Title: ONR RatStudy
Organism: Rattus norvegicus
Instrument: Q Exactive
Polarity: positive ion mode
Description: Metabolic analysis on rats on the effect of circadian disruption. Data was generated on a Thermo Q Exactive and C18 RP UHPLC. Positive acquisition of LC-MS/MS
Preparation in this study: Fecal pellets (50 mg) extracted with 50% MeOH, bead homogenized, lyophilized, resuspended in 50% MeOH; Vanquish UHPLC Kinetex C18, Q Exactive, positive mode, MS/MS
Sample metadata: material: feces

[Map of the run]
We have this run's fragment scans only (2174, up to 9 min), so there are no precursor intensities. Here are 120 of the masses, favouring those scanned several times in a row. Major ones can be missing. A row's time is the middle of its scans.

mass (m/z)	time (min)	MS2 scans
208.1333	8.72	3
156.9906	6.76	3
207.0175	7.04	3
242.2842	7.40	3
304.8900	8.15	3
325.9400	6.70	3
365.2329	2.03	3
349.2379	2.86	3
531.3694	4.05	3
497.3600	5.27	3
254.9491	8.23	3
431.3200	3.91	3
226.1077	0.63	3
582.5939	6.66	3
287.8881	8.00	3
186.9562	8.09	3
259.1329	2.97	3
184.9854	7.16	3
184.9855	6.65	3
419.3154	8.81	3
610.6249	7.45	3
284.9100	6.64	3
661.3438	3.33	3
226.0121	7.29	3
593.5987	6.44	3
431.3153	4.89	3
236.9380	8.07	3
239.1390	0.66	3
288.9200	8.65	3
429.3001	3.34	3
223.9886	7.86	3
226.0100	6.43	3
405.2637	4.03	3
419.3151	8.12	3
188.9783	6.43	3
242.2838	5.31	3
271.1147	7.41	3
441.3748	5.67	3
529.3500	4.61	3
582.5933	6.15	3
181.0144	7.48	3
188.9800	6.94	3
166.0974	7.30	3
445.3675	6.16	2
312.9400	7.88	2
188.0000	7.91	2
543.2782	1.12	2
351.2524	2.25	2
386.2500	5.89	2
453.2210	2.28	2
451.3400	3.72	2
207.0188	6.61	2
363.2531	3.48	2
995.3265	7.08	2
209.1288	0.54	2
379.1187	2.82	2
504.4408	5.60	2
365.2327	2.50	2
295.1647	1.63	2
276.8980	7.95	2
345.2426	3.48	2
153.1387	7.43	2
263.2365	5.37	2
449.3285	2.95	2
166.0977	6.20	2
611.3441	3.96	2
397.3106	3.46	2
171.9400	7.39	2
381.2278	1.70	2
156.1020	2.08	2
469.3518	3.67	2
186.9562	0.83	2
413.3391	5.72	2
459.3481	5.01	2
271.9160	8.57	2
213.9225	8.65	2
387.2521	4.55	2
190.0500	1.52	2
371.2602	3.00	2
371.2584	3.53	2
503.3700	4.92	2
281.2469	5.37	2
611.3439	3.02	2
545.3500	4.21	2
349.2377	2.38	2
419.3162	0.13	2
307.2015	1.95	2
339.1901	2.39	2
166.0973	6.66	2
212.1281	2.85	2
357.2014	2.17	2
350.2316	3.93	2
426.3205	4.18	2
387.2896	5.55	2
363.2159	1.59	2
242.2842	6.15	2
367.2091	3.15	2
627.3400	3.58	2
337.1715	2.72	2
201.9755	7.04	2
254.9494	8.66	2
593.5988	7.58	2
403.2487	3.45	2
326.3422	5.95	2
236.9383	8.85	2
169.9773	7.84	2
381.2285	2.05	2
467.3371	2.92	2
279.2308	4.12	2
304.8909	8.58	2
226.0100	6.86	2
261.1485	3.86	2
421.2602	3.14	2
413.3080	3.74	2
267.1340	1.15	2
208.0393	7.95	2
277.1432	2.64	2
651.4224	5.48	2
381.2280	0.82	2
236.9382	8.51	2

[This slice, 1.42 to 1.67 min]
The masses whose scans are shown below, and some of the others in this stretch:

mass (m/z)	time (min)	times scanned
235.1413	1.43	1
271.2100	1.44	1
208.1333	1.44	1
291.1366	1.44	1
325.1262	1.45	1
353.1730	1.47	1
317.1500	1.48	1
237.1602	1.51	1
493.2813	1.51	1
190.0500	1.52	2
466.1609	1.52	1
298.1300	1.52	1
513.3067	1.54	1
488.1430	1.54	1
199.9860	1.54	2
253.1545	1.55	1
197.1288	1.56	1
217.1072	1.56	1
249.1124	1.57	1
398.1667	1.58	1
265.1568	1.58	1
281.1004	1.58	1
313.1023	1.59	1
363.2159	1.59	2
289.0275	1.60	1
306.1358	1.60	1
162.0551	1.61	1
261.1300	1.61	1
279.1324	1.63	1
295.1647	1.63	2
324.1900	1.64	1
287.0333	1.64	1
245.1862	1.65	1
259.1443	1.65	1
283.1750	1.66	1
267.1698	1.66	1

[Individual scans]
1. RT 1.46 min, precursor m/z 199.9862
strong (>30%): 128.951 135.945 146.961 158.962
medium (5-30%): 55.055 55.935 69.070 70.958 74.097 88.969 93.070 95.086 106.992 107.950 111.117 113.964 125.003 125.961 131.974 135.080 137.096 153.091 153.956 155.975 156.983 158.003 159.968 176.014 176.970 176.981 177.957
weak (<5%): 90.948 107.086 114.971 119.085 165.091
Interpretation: Reads as inorganic or metal-containing ion. Confidence 0.80.

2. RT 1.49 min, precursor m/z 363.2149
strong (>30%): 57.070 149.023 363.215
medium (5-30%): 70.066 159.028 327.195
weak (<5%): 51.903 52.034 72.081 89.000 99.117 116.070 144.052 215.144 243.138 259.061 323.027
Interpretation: Tentative composition C21H31O5+. A better scan would help confirm this. Confidence 0.84.
Peaks:
363.215: C21H31O5+ (precursor)
327.195: C21H27O3+ (loss of 2 H2O)
159.028: C6H7O5+
149.023: C8H5O3+
99.117: C7H15+
57.070: C4H9+

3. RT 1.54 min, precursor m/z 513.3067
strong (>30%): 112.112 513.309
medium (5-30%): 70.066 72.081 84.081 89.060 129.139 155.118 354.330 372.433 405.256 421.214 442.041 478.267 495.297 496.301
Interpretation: Mass differences fit H2O to 495.297, H2O + NH3 to 478.267. By mass alone: 129.139 C7H17N2+, 112.112 C7H14N+, 89.060 C4H9O2+, 84.081 C5H10N+, 72.081 C4H10N+, 70.066 C4H8N+. Ranked ion formulas (unconfirmed): C28H41N4O5+ 0.28. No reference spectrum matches.

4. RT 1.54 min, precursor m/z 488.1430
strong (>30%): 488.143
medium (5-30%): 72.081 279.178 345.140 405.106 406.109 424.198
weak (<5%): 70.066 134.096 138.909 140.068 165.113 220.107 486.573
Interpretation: By mass alone: 72.081 C4H10N+, 70.066 C4H8N+. Formula: undetermined. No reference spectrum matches.

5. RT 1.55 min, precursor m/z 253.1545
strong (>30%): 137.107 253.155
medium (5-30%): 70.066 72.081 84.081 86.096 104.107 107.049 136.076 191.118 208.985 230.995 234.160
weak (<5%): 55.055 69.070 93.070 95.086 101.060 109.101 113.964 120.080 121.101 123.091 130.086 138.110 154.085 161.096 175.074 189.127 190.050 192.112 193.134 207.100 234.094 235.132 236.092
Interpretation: Tentative composition C13H21N2O3+. Confidence 0.60.
Peaks:
253.155: C13H21N2O3+ (precursor)
207.100: C12H15O3+ (loss of CH6N2)
193.134: C11H17N2O+ (loss of C2H4O2)
191.118: C11H15N2O+ (loss of C2H6O2)
161.096: C11H13O+ (loss of C2H8N2O2)
154.085: C8H12NO2+ (loss of C5H9NO)
137.107: C8H13N2+ (loss of C5H8O3)
136.076: C8H10NO+ (loss of C5H11NO2)
130.086: C6H12NO2+ (loss of C7H9NO)
123.091: C7H11N2+ (loss of C6H10O3)
120.080: C8H10N+ (loss of C5H11NO3)
109.101: C8H13+ (loss of C5H8N2O3)
107.049: C7H7O+ (loss of C6H14N2O2)
104.107: C5H14NO+ (loss of C8H7NO2)
101.060: C5H9O2+ (loss of C8H12N2O)
95.086: C7H11+ (loss of C6H10N2O3)
93.070: C7H9+ (loss of C6H12N2O3)
86.096: C5H12N+ (loss of C8H9NO3)
84.081: C5H10N+ (loss of C8H11NO3)
72.081: C4H10N+ (loss of C9H11NO3)
70.066: C4H8N+ (loss of C9H13NO3)
69.070: C5H9+ (loss of C8H12N2O3)
55.055: C4H7+ (loss of C9H14N2O3)
Chance of each structure for C13H20N2O3 [M+H]+:
NCCCCNC(Cc1ccc(O)cc1)C(=O)O: 0.15
2-amino-6-[(2-hydroxyphenyl)methylamino]hexanoic acid, NC(CCCCNCc1ccccc1O)C(=O)O: 0.07
none of these: 0.78

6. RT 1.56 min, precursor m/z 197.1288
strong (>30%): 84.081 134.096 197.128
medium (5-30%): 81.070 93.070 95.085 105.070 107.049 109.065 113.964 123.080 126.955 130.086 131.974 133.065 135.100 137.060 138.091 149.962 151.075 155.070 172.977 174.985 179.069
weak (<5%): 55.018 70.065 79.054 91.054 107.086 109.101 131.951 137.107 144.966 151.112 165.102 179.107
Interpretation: Tentatively alpha-Amino-1H-pyrrole-1-hexanoic acid, NC(CCCCn1cccc1)C(=O)O (C10H16N2O2, [M+H]+). Confidence 0.55.
Peaks:
197.128: C10H17N2O2+ (precursor)
151.075: C9H11O2+ (loss of CH6N2)
138.091: C8H12NO+ (loss of C2H5NO)
137.060: C8H9O2+ (loss of C2H8N2)
134.096: C9H12N+ (loss of CH5NO2)
133.065: C9H9O+
130.086: C6H12NO2+ (loss of C4H5N)
123.080: C8H11O+ (loss of C2H6N2O)
109.101: C8H13+ (loss of C2H4N2O2)
109.065: C7H9O+ (loss of C3H8N2O)
107.049: C7H7O+ (loss of C3H10N2O)
105.070: C8H9+ (loss of C2H8N2O2)
95.085: C7H11+ (loss of C3H6N2O2)
93.070: C7H9+ (loss of C3H8N2O2)
91.054: C7H7+ (loss of C3H10N2O2)
84.081: C5H10N+ (loss of C5H7NO2)
81.070: C6H9+ (loss of C4H8N2O2)
79.054: C6H7+ (loss of C4H10N2O2)
55.018: C3H3O+ (loss of C7H14N2O)
Chance of each structure for C10H16N2O2 [M+H]+:
alpha-Amino-1H-pyrrole-1-hexanoic acid, NC(CCCCn1cccc1)C(=O)O: 0.55
Amyclenomycin, NC1C=CC(CCC(N)C(=O)O)C=C1: 0.06
none of these: 0.39

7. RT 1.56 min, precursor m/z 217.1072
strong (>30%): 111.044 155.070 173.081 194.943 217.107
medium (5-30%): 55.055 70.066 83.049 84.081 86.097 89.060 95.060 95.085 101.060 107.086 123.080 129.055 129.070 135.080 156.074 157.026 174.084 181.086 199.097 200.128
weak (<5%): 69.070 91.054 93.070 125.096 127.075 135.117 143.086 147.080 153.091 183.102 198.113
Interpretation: Mass differences fit H2O to 199.097, C6H10O5 to 55.055. By mass alone: 107.086 C8H11+, 95.085 C7H11+, 95.060 C5H7N2+, 89.060 C4H9O2+, 86.097 C5H12N+, 84.081 C5H10N+, 70.066 C4H8N+, 55.055 C4H7+. Formula: undetermined. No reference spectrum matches.

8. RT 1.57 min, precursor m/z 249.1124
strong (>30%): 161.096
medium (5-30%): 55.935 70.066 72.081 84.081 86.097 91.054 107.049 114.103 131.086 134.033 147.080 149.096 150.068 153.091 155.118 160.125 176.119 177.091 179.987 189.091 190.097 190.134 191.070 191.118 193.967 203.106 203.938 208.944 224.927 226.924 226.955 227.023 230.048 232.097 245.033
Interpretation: Mass differences fit C2H4O2 to 189.091. By mass alone: 131.086 C10H11+, 91.054 C7H7+, 86.097 C5H12N+, 84.081 C5H10N+, 72.081 C4H10N+, 70.066 C4H8N+. Formula: undetermined. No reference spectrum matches.

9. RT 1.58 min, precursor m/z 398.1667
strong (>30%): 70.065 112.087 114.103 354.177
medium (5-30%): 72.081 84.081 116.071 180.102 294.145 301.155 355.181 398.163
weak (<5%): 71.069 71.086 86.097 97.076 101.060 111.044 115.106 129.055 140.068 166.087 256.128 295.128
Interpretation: Mass differences fit CO2 to 354.177. By mass alone: 116.071 C5H10NO2+, 84.081 C5H10N+, 72.081 C4H10N+, 70.065 C4H8N+. Formula: undetermined. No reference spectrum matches.

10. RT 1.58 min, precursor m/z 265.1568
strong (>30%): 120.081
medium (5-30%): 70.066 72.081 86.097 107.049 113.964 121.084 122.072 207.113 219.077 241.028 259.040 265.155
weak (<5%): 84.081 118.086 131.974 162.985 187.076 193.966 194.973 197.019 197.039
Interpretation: Tentatively Phenylalanylvaline, CC(C)C(NC(=O)C(N)Cc1ccccc1)C(=O)O or a related isomer (C14H20N2O3, [M+H]+). A better scan would help confirm this. Confidence 0.66.
Peaks:
265.155: C14H21N2O3+ (precursor)
207.113: C11H15N2O2+ (loss of C3H6O)
120.081: C8H10N+ (loss of C6H11NO3)
107.049: C7H7O+ (loss of C7H14N2O2)
86.097: C5H12N+ (loss of C9H9NO3)
84.081: C5H10N+ (loss of C9H11NO3)
72.081: C4H10N+ (loss of C10H11NO3)
70.066: C4H8N+ (loss of C10H13NO3)

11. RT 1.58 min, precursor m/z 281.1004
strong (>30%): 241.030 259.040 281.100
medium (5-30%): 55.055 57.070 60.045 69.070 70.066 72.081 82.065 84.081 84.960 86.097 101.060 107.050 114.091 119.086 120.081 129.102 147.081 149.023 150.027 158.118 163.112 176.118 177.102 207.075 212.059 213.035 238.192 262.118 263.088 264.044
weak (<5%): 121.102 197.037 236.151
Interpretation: By mass alone: 120.081 C8H10N+, 119.086 C9H11+, 86.097 C5H12N+, 84.081 C5H10N+, 82.065 C5H8N+, 72.081 C4H10N+, 70.066 C4H8N+, 69.070 C5H9+, 60.045 C2H6NO+, 57.070 C4H9+, 55.055 C4H7+. Formula: undetermined. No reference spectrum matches.

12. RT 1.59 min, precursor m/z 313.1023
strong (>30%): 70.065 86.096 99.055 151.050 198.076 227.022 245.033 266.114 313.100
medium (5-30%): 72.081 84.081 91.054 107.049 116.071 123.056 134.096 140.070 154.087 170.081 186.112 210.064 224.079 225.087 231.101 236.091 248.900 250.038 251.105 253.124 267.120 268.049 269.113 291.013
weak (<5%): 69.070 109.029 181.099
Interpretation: Mass differences fit CO2 to 269.113, C6H10O5 to 151.050. By mass alone: 134.096 C9H12N+, 116.071 C5H10NO2+, 109.029 C6H5O2+, 99.055 C4H7N2O+, 91.054 C7H7+, 86.096 C5H12N+, 84.081 C5H10N+, 72.081 C4H10N+, 70.065 C4H8N+, 69.070 C5H9+. Formula: undetermined. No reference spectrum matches.

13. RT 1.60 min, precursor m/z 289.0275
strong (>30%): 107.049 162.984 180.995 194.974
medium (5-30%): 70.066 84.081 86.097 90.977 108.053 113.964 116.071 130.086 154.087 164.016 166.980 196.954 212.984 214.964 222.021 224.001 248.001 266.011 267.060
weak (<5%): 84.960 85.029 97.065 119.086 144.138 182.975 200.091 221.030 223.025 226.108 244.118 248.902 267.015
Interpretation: By mass alone: 86.097 C5H12N+, 84.081 C5H10N+, 70.066 C4H8N+. Formula: undetermined. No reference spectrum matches.

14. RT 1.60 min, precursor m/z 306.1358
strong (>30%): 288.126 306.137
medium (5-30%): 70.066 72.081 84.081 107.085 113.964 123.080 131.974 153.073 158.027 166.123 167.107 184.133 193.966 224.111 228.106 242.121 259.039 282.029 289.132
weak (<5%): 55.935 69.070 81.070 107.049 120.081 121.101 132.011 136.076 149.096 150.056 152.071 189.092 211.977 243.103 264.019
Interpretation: Tentative composition C16H20NO5+. A better scan would help confirm this.

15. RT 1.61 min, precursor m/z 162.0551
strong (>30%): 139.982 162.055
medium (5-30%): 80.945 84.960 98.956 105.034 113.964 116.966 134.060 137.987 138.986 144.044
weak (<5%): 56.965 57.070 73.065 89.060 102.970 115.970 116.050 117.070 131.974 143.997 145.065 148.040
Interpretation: The ion is C9H8NO2+. May be an in-source fragment. Much of the strong signal is not assigned to this ion.

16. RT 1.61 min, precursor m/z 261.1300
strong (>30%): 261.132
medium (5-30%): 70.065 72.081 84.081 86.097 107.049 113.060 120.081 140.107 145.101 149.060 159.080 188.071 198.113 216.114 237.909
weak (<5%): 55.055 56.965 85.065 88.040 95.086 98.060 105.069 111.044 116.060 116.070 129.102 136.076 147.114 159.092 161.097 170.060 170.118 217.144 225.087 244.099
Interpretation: By mass alone: 145.101 C11H13+, 116.070 C5H10NO2+, 95.086 C7H11+, 55.055 C4H7+. Formula: undetermined. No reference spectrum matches.

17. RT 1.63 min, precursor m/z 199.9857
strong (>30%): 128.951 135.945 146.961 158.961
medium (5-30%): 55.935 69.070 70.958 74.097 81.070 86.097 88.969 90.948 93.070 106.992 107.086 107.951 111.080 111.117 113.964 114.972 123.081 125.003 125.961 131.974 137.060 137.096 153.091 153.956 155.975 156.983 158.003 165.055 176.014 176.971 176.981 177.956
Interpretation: Reads as inorganic or metal-containing ion. Confidence 0.80.

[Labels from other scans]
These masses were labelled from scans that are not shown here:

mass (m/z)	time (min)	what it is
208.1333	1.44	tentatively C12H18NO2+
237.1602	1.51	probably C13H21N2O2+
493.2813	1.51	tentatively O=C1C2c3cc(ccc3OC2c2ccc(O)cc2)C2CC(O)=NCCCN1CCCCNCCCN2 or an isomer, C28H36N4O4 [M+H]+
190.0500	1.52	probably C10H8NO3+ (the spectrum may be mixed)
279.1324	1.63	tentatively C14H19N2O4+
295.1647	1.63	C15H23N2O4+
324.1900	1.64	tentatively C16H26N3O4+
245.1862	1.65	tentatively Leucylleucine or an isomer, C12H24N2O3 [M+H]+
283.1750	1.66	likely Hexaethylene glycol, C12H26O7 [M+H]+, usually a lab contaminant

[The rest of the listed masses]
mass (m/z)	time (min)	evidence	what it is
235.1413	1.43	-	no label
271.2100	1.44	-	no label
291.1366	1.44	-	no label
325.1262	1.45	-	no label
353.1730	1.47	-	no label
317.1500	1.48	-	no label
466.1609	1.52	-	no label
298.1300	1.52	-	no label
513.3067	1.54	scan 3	no label
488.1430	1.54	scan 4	no label
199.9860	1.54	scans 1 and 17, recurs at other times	probably an inorganic or metal-containing ion (perhaps background, or a peak's tail)
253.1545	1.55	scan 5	tentatively C13H21N2O3+
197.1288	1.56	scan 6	tentatively alpha-Amino-1H-pyrrole-1-hexanoic acid, C10H16N2O2 [M+H]+
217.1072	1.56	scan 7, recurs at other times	no label (perhaps background, or a peak's tail)
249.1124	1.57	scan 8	no label
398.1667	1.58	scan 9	no label
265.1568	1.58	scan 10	tentatively Phenylalanylvaline or an isomer, C14H20N2O3 [M+H]+
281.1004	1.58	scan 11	no label
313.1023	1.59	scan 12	no label
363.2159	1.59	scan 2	tentatively C21H31O5+
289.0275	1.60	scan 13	no label
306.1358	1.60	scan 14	tentatively C16H20NO5+
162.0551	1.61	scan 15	probably C9H8NO2+ (the spectrum may be mixed)
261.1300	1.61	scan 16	no label
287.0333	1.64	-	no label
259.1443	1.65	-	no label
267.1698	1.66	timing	probably [M+Na]+ of the molecule that gives 245.1862 (tentatively Leucylleucine or an isomer)

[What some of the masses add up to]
- At 1.65 min, 2 masses probably come from one molecule, tentatively Leucylleucine or an isomer (C12H24N2O3): 245.1862 [M+H]+ and 267.1698 [M+Na]+.